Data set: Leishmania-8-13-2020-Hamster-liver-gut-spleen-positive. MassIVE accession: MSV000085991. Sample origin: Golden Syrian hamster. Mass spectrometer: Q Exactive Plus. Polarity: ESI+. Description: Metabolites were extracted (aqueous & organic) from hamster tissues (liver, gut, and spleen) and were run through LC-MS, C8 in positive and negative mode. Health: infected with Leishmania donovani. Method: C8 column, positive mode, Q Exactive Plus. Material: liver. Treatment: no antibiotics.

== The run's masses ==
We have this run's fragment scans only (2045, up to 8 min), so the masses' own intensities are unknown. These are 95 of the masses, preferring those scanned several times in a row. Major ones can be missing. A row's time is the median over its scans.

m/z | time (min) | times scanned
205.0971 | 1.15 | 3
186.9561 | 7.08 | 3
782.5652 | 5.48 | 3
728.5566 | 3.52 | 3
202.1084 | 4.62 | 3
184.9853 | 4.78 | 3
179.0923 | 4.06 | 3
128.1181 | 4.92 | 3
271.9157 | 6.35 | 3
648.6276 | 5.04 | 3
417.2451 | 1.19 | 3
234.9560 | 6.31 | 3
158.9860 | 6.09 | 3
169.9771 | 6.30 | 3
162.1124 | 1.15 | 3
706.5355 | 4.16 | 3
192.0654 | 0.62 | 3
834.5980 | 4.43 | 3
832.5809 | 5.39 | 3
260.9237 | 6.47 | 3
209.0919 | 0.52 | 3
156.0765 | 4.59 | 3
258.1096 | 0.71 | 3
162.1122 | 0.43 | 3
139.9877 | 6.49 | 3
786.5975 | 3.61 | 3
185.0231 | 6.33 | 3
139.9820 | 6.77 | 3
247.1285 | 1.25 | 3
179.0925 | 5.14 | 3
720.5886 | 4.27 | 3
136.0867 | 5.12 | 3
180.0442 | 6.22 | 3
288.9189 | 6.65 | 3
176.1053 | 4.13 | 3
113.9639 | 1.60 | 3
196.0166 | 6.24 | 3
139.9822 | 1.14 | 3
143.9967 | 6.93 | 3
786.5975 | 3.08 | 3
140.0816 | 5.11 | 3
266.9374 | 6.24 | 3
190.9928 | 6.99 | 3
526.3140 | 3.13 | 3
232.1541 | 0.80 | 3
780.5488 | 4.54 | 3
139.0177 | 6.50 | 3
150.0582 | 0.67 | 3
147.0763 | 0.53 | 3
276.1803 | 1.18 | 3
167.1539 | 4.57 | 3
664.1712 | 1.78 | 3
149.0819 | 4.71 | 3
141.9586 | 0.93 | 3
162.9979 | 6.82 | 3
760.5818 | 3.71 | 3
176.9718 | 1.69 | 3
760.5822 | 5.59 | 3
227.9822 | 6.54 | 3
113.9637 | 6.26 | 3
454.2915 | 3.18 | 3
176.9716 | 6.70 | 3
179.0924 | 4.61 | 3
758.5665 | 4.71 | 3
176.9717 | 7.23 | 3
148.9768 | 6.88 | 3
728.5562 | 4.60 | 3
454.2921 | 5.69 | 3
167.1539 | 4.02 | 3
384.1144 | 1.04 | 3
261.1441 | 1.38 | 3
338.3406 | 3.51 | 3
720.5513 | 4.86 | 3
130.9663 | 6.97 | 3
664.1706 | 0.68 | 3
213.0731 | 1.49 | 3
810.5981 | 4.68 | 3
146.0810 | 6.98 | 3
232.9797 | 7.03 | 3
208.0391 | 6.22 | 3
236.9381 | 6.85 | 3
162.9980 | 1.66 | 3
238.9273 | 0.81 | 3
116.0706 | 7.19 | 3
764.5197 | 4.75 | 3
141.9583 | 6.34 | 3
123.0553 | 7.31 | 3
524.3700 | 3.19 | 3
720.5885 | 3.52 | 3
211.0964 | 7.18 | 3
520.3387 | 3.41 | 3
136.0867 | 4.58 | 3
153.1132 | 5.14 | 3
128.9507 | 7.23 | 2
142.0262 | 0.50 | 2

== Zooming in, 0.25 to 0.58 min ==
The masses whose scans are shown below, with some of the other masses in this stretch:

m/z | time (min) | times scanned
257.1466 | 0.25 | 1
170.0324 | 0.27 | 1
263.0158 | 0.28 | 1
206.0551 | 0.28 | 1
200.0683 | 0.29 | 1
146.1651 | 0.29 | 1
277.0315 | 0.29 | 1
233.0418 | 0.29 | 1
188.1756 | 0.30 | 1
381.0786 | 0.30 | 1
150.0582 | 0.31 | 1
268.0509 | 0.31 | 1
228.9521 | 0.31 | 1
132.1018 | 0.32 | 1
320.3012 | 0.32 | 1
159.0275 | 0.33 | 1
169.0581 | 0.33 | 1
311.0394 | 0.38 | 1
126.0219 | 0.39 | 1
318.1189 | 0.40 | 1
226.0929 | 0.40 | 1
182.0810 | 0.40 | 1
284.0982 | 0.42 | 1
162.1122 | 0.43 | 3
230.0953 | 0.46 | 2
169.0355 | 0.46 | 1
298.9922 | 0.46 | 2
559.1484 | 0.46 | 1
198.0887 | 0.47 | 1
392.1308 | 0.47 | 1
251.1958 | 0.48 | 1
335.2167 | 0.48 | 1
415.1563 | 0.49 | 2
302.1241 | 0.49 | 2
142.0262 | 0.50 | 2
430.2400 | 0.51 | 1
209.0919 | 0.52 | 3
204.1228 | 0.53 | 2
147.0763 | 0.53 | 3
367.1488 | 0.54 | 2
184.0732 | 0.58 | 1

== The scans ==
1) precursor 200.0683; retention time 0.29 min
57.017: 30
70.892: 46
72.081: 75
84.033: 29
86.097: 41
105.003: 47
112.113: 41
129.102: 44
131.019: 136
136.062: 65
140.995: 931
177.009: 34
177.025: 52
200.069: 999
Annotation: Likely formula C7H15NO3 ([M+K]+, ion C7H15KNO3+). Another ion of the same compound would help confirm this. Estimated probability 0.81.
Peak assignments:
- 72.081 C4H10N+ (loss of C3H5KO3)
- 86.097 C5H12N+ (loss of C2H3KO3)
- 140.995 C4H6KO3+ (loss of C3H9N)
- 200.069 precursor

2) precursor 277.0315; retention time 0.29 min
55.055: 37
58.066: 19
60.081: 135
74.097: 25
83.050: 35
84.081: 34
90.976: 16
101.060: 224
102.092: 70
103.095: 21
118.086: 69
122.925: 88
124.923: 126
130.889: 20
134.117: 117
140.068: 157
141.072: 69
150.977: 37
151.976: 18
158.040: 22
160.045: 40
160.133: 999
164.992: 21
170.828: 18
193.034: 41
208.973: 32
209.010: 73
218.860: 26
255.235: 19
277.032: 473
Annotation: Reads as inorganic or metal-containing ion. This scan alone may not settle the call. Estimated probability 0.78.

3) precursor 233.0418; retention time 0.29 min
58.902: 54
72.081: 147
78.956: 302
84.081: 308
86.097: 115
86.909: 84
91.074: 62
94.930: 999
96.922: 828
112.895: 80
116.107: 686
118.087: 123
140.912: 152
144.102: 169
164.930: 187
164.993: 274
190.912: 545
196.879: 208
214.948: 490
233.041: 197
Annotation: Reads as inorganic or metal-containing ion. Estimated probability 0.65.

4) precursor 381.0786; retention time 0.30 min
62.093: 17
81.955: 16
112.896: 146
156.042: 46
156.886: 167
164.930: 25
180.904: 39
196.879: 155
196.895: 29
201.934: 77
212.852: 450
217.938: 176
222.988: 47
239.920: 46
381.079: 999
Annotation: Reads as inorganic or metal-containing ion. Estimated probability 0.80.

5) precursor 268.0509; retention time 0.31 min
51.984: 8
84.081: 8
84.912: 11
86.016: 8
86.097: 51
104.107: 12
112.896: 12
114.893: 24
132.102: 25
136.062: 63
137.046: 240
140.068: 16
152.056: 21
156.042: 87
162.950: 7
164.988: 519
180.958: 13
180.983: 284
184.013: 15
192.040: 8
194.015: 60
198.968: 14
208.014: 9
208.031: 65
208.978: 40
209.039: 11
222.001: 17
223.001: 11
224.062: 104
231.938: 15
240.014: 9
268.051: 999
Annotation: [M+K]+ of C9H15N3O2S, probably Ergothioneine, C[N+](C)(C)C(Cc1cnc([S-])[nH]1)C(=O)O. Estimated probability 0.72. Class: Carboxylic acids and derivatives. Another ion of the same compound would help confirm this.
Peak assignments:
- 86.097 C5H12N+ (loss of C4H3KN2O2S)
- 132.102 C6H14NO2+ (loss of C3HKN2S)
- 156.042 C5H11KNO2+ from *C(C(=O)O)[N+](C)(C)C
- 164.988 C5H6KN2S+ (loss of C4H9NO2)
- 180.983 C5H6KN2OS+ (loss of C4H9NO)
- 194.015 C6H9KN3S+ (loss of C3H6O2)
- 208.031 C7H11KN3S+ (loss of C2H4O2)
- 208.978 C6H6KN2O2S+ from *C(Cc1cnc([S-])[nH]1)C(=O)O
- 224.062 C8H15KN3S+ (loss of CO2)
- 268.051 precursor

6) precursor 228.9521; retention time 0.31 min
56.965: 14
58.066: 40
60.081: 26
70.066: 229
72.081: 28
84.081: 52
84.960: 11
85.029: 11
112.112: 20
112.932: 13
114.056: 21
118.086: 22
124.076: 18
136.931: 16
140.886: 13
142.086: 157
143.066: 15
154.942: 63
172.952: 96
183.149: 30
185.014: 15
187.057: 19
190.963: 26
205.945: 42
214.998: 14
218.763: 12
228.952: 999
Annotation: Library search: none. No formula scored well.

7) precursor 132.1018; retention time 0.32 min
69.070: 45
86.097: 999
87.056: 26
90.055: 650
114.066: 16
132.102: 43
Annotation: [M+H]+ of C6H13NO2; a weak lead is Leucine, CC(C)CC(N)C(=O)O or something close to it. Estimated probability 0.55.
Peak assignments:
- 69.070 C5H9+ (loss of CH5NO2)
- 86.097 C5H12N+ (loss of CH2O2)
- 90.055 C3H8NO2+ (loss of C3H6)
- 132.102 precursor

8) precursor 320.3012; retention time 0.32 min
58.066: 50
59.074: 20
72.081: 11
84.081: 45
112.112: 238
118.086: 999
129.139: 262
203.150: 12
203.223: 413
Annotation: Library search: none. No formula scored well. Low-mass fragments fit 129.139 C7H17N2+, 118.086 C5H12NO2+, 112.112 C7H14N+, 58.066 C3H8N+.

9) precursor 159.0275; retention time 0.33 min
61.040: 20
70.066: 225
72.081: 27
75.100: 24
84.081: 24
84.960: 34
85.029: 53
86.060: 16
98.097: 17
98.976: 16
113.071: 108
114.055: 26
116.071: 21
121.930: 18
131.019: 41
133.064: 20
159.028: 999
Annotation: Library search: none. No formula scored well. Neutral losses: C2H2O3 to 85.029. Low-mass fragments fit 85.029 C4H5O2+.

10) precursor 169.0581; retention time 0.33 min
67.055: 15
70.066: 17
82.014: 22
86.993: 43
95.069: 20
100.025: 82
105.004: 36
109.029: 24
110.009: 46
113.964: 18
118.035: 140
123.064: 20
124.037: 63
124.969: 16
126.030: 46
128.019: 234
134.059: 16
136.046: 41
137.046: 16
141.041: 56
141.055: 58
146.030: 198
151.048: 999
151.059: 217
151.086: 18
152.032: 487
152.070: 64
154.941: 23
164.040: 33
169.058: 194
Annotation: [M+Na]+ of C5H10N2O3; a weak lead is Glutamine, NC(=O)CCC(N)C(=O)O or something close to it. Estimated probability 0.57.
Ranked candidates for C5H10N2O3 [M+Na]+:
- Glutamine, NC(=O)CCC(N)C(=O)O, p=44%
- Isoglutamine, NC(=O)C(N)CCC(=O)O, p=4%
- not listed, p=52%
Peak assignments:
- 124.037 C4H7NNaO2+ (loss of CH3NO)
- 151.048 C5H8N2NaO2+ (loss of H2O)
- 152.032 C5H7NNaO3+ (loss of NH3)
- 169.058 precursor

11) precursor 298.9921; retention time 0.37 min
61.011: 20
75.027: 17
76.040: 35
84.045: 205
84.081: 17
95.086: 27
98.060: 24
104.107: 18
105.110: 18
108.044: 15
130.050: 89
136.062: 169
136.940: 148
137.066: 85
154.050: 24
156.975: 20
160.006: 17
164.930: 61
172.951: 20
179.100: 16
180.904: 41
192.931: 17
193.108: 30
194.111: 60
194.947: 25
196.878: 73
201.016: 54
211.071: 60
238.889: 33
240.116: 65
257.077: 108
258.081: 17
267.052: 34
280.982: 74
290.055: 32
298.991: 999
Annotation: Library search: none. No formula scored well. Neutral losses: H2O to 280.982, H3PO4 to 201.016, C6H10O5 to 136.940. Low-mass fragments fit 95.086 C7H11+, 84.081 C5H10N+, 84.045 C4H6NO+, 76.040 C2H6NO2+. Commonly read as 84.045 (glutamate or glutamine fragment), though other structures fit.

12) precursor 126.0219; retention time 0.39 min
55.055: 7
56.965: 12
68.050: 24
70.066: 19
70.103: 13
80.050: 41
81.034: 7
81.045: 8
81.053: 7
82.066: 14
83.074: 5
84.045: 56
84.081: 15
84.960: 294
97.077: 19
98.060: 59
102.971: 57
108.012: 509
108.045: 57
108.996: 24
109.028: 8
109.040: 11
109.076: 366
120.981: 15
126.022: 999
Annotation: Best structure, with high confidence: Taurine, NCCS(=O)(=O)O (C2H7NO3S, [M+H]+).

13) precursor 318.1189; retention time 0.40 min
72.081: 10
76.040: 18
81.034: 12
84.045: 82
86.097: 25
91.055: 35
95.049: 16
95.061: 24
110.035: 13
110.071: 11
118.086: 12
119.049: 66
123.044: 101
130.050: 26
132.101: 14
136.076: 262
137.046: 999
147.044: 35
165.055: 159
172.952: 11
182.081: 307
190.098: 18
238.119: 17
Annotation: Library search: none. No formula scored well. Low-mass fragments fit 84.045 C4H6NO+.

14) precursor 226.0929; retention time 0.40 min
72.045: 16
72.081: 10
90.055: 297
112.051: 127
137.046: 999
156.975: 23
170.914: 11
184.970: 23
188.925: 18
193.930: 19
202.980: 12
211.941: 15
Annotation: Tentative composition C8H12N5O3+. Estimated probability 0.56.
Peak assignments:
- 90.055 C3H8NO2+ (loss of C5H4N4O)
- 112.051 C4H6N3O+ (loss of C4H6N2O2)
- 137.046 C5H5N4O+ (loss of C3H7NO2)

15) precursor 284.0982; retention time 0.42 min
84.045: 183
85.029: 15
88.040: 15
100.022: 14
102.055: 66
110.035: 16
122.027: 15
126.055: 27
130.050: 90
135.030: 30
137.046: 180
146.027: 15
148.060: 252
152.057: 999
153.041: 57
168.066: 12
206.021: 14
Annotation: [M+H]+ of C10H13N5O5; best candidate, uncertain: Guanosine, Nc1nc2c(ncn2C2OC(CO)C(O)C2O)c(=O)[nH]1. Estimated probability 0.69.
Ranked candidates for C10H13N5O5 [M+H]+:
- Guanosine, Nc1nc2c(ncn2C2OC(CO)C(O)C2O)c(=O)[nH]1, p=69%
- not listed, p=31%
Peak assignments:
- 84.045 C4H6NO+
- 102.055 C4H8NO2+ (loss of C6H6N4O3)
- 130.050 C5H8NO3+ (loss of C5H6N4O2)
- 148.060 C5H10NO4+ (loss of C5H4N4O)
- 152.057 C5H6N5O+ (loss of C5H8O4)
- 153.041 C5H5N4O2+ (loss of C5H9NO3)

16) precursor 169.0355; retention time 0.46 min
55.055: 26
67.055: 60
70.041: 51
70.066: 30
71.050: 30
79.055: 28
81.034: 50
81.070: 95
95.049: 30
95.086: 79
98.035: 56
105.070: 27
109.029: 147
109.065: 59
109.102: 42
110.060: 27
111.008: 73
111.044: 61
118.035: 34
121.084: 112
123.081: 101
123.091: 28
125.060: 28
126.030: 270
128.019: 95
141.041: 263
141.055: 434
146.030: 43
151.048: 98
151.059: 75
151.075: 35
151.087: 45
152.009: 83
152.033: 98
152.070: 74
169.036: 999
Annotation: Ion formula C5H5N4O3+; adduct and structure open.

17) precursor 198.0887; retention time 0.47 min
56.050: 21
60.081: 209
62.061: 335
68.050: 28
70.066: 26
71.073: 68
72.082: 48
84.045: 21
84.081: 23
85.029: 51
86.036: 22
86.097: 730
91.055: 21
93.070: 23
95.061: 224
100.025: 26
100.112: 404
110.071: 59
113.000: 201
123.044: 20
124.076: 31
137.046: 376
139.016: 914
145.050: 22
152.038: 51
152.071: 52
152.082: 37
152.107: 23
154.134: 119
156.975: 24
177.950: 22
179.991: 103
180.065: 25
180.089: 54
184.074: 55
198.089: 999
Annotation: Tentative composition C6H17NO4P+. This scan alone may not settle the call. Estimated probability 0.89.
Ranked candidates for C6H16NO4P [M+H]+:
- 2-[hydroxy(methoxy)phosphoryl]oxyethyl-trimethylazanium, COP(=O)([O-])OCC[N+](C)(C)C, p=14%
- not listed, p=86%
Peak assignments:
- 60.081 C3H10N+ (loss of C3H7O4P)
- 62.061 C2H8NO+ (loss of C4H9O3P)
- 72.082 C4H10N+ (loss of C2H7O4P)
- 86.097 C5H12N+ (loss of CH5O4P)
- 100.112 C6H14N+ (loss of H3PO4)
- 113.000 CH6O4P+ (loss of C5H11N)
- 139.016 C3H8O4P+ (loss of C3H9N)
- 184.074 C5H15NO4P+ (loss of CH2)
- 198.089 precursor

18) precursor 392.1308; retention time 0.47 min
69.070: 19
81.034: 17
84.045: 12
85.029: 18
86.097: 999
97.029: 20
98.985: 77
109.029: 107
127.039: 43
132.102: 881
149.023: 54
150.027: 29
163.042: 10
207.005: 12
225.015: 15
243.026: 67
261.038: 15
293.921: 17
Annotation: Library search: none. Ranked ion formulas (unconfirmed): C17H23NNaO8+ 0.50. Low-mass fragments fit 109.029 C6H5O2+, 86.097 C5H12N+. Commonly read as 86.097 (leucine or isoleucine immonium), though other structures fit.

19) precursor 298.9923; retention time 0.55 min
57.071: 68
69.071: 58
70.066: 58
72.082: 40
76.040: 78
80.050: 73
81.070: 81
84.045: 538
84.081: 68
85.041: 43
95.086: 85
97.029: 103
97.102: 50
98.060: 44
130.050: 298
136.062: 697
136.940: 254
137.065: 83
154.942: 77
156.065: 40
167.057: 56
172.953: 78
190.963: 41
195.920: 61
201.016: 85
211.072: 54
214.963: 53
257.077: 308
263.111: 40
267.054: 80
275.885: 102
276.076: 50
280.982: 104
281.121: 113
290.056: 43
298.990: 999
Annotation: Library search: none. No formula scored well. Neutral losses: H3PO4 to 201.016, C6H10O5 to 136.940. Low-mass fragments fit 98.060 C5H8NO+, 97.102 C7H13+, 97.029 C5H5O2+, 95.086 C7H11+, 85.041 C3H5N2O+, 84.081 C5H10N+, 84.045 C4H6NO+, 81.070 C6H9+, 80.050 C5H6N+, 76.040 C2H6NO2+, 72.082 C4H10N+, 70.066 C4H8N+, 69.071 C5H9+, 57.071 C4H9+. Commonly read as 84.045 (glutamate or glutamine fragment), though other structures fit.

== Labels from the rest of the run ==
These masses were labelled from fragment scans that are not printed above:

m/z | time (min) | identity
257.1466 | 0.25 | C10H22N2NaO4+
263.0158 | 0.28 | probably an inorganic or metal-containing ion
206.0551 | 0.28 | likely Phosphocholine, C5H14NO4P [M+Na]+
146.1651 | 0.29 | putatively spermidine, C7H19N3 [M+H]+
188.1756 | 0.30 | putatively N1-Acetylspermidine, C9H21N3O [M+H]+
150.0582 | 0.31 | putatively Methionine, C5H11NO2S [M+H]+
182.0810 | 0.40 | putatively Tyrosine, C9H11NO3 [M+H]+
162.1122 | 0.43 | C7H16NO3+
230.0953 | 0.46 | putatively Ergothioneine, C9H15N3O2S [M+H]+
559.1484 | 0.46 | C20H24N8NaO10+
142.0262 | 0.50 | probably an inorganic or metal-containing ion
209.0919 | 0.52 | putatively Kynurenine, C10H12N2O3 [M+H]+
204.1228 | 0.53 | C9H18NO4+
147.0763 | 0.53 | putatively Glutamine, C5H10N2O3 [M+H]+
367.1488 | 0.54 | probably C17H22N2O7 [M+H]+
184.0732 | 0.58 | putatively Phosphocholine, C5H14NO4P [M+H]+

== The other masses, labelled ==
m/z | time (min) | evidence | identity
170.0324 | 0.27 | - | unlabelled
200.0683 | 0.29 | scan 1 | probably C7H15NO3 [M+K]+
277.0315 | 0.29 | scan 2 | probably an inorganic or metal-containing ion
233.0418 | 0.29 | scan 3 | probably an inorganic or metal-containing ion
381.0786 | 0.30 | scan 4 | probably an inorganic or metal-containing ion
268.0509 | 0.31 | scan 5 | likely Ergothioneine, C9H15N3O2S [M+K]+
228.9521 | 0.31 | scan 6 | unlabelled
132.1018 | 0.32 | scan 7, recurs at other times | tentatively Leucine or an isomer, C6H13NO2 [M+H]+ (perhaps background, or a peak's tail)
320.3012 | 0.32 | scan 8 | unlabelled
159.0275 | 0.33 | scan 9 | unlabelled
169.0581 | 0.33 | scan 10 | tentatively Glutamine or an isomer, C5H10N2O3 [M+Na]+
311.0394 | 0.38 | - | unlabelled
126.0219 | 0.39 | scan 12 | likely Taurine, C2H7NO3S [M+H]+
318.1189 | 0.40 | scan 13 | unlabelled
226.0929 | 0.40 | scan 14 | tentatively C8H12N5O3+
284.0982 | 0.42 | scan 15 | tentatively Guanosine, C10H13N5O5 [M+H]+
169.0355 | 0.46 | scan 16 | probably C5H5N4O3+
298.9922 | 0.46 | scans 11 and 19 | unlabelled
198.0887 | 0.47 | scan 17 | tentatively C6H17NO4P+
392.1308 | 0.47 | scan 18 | unlabelled
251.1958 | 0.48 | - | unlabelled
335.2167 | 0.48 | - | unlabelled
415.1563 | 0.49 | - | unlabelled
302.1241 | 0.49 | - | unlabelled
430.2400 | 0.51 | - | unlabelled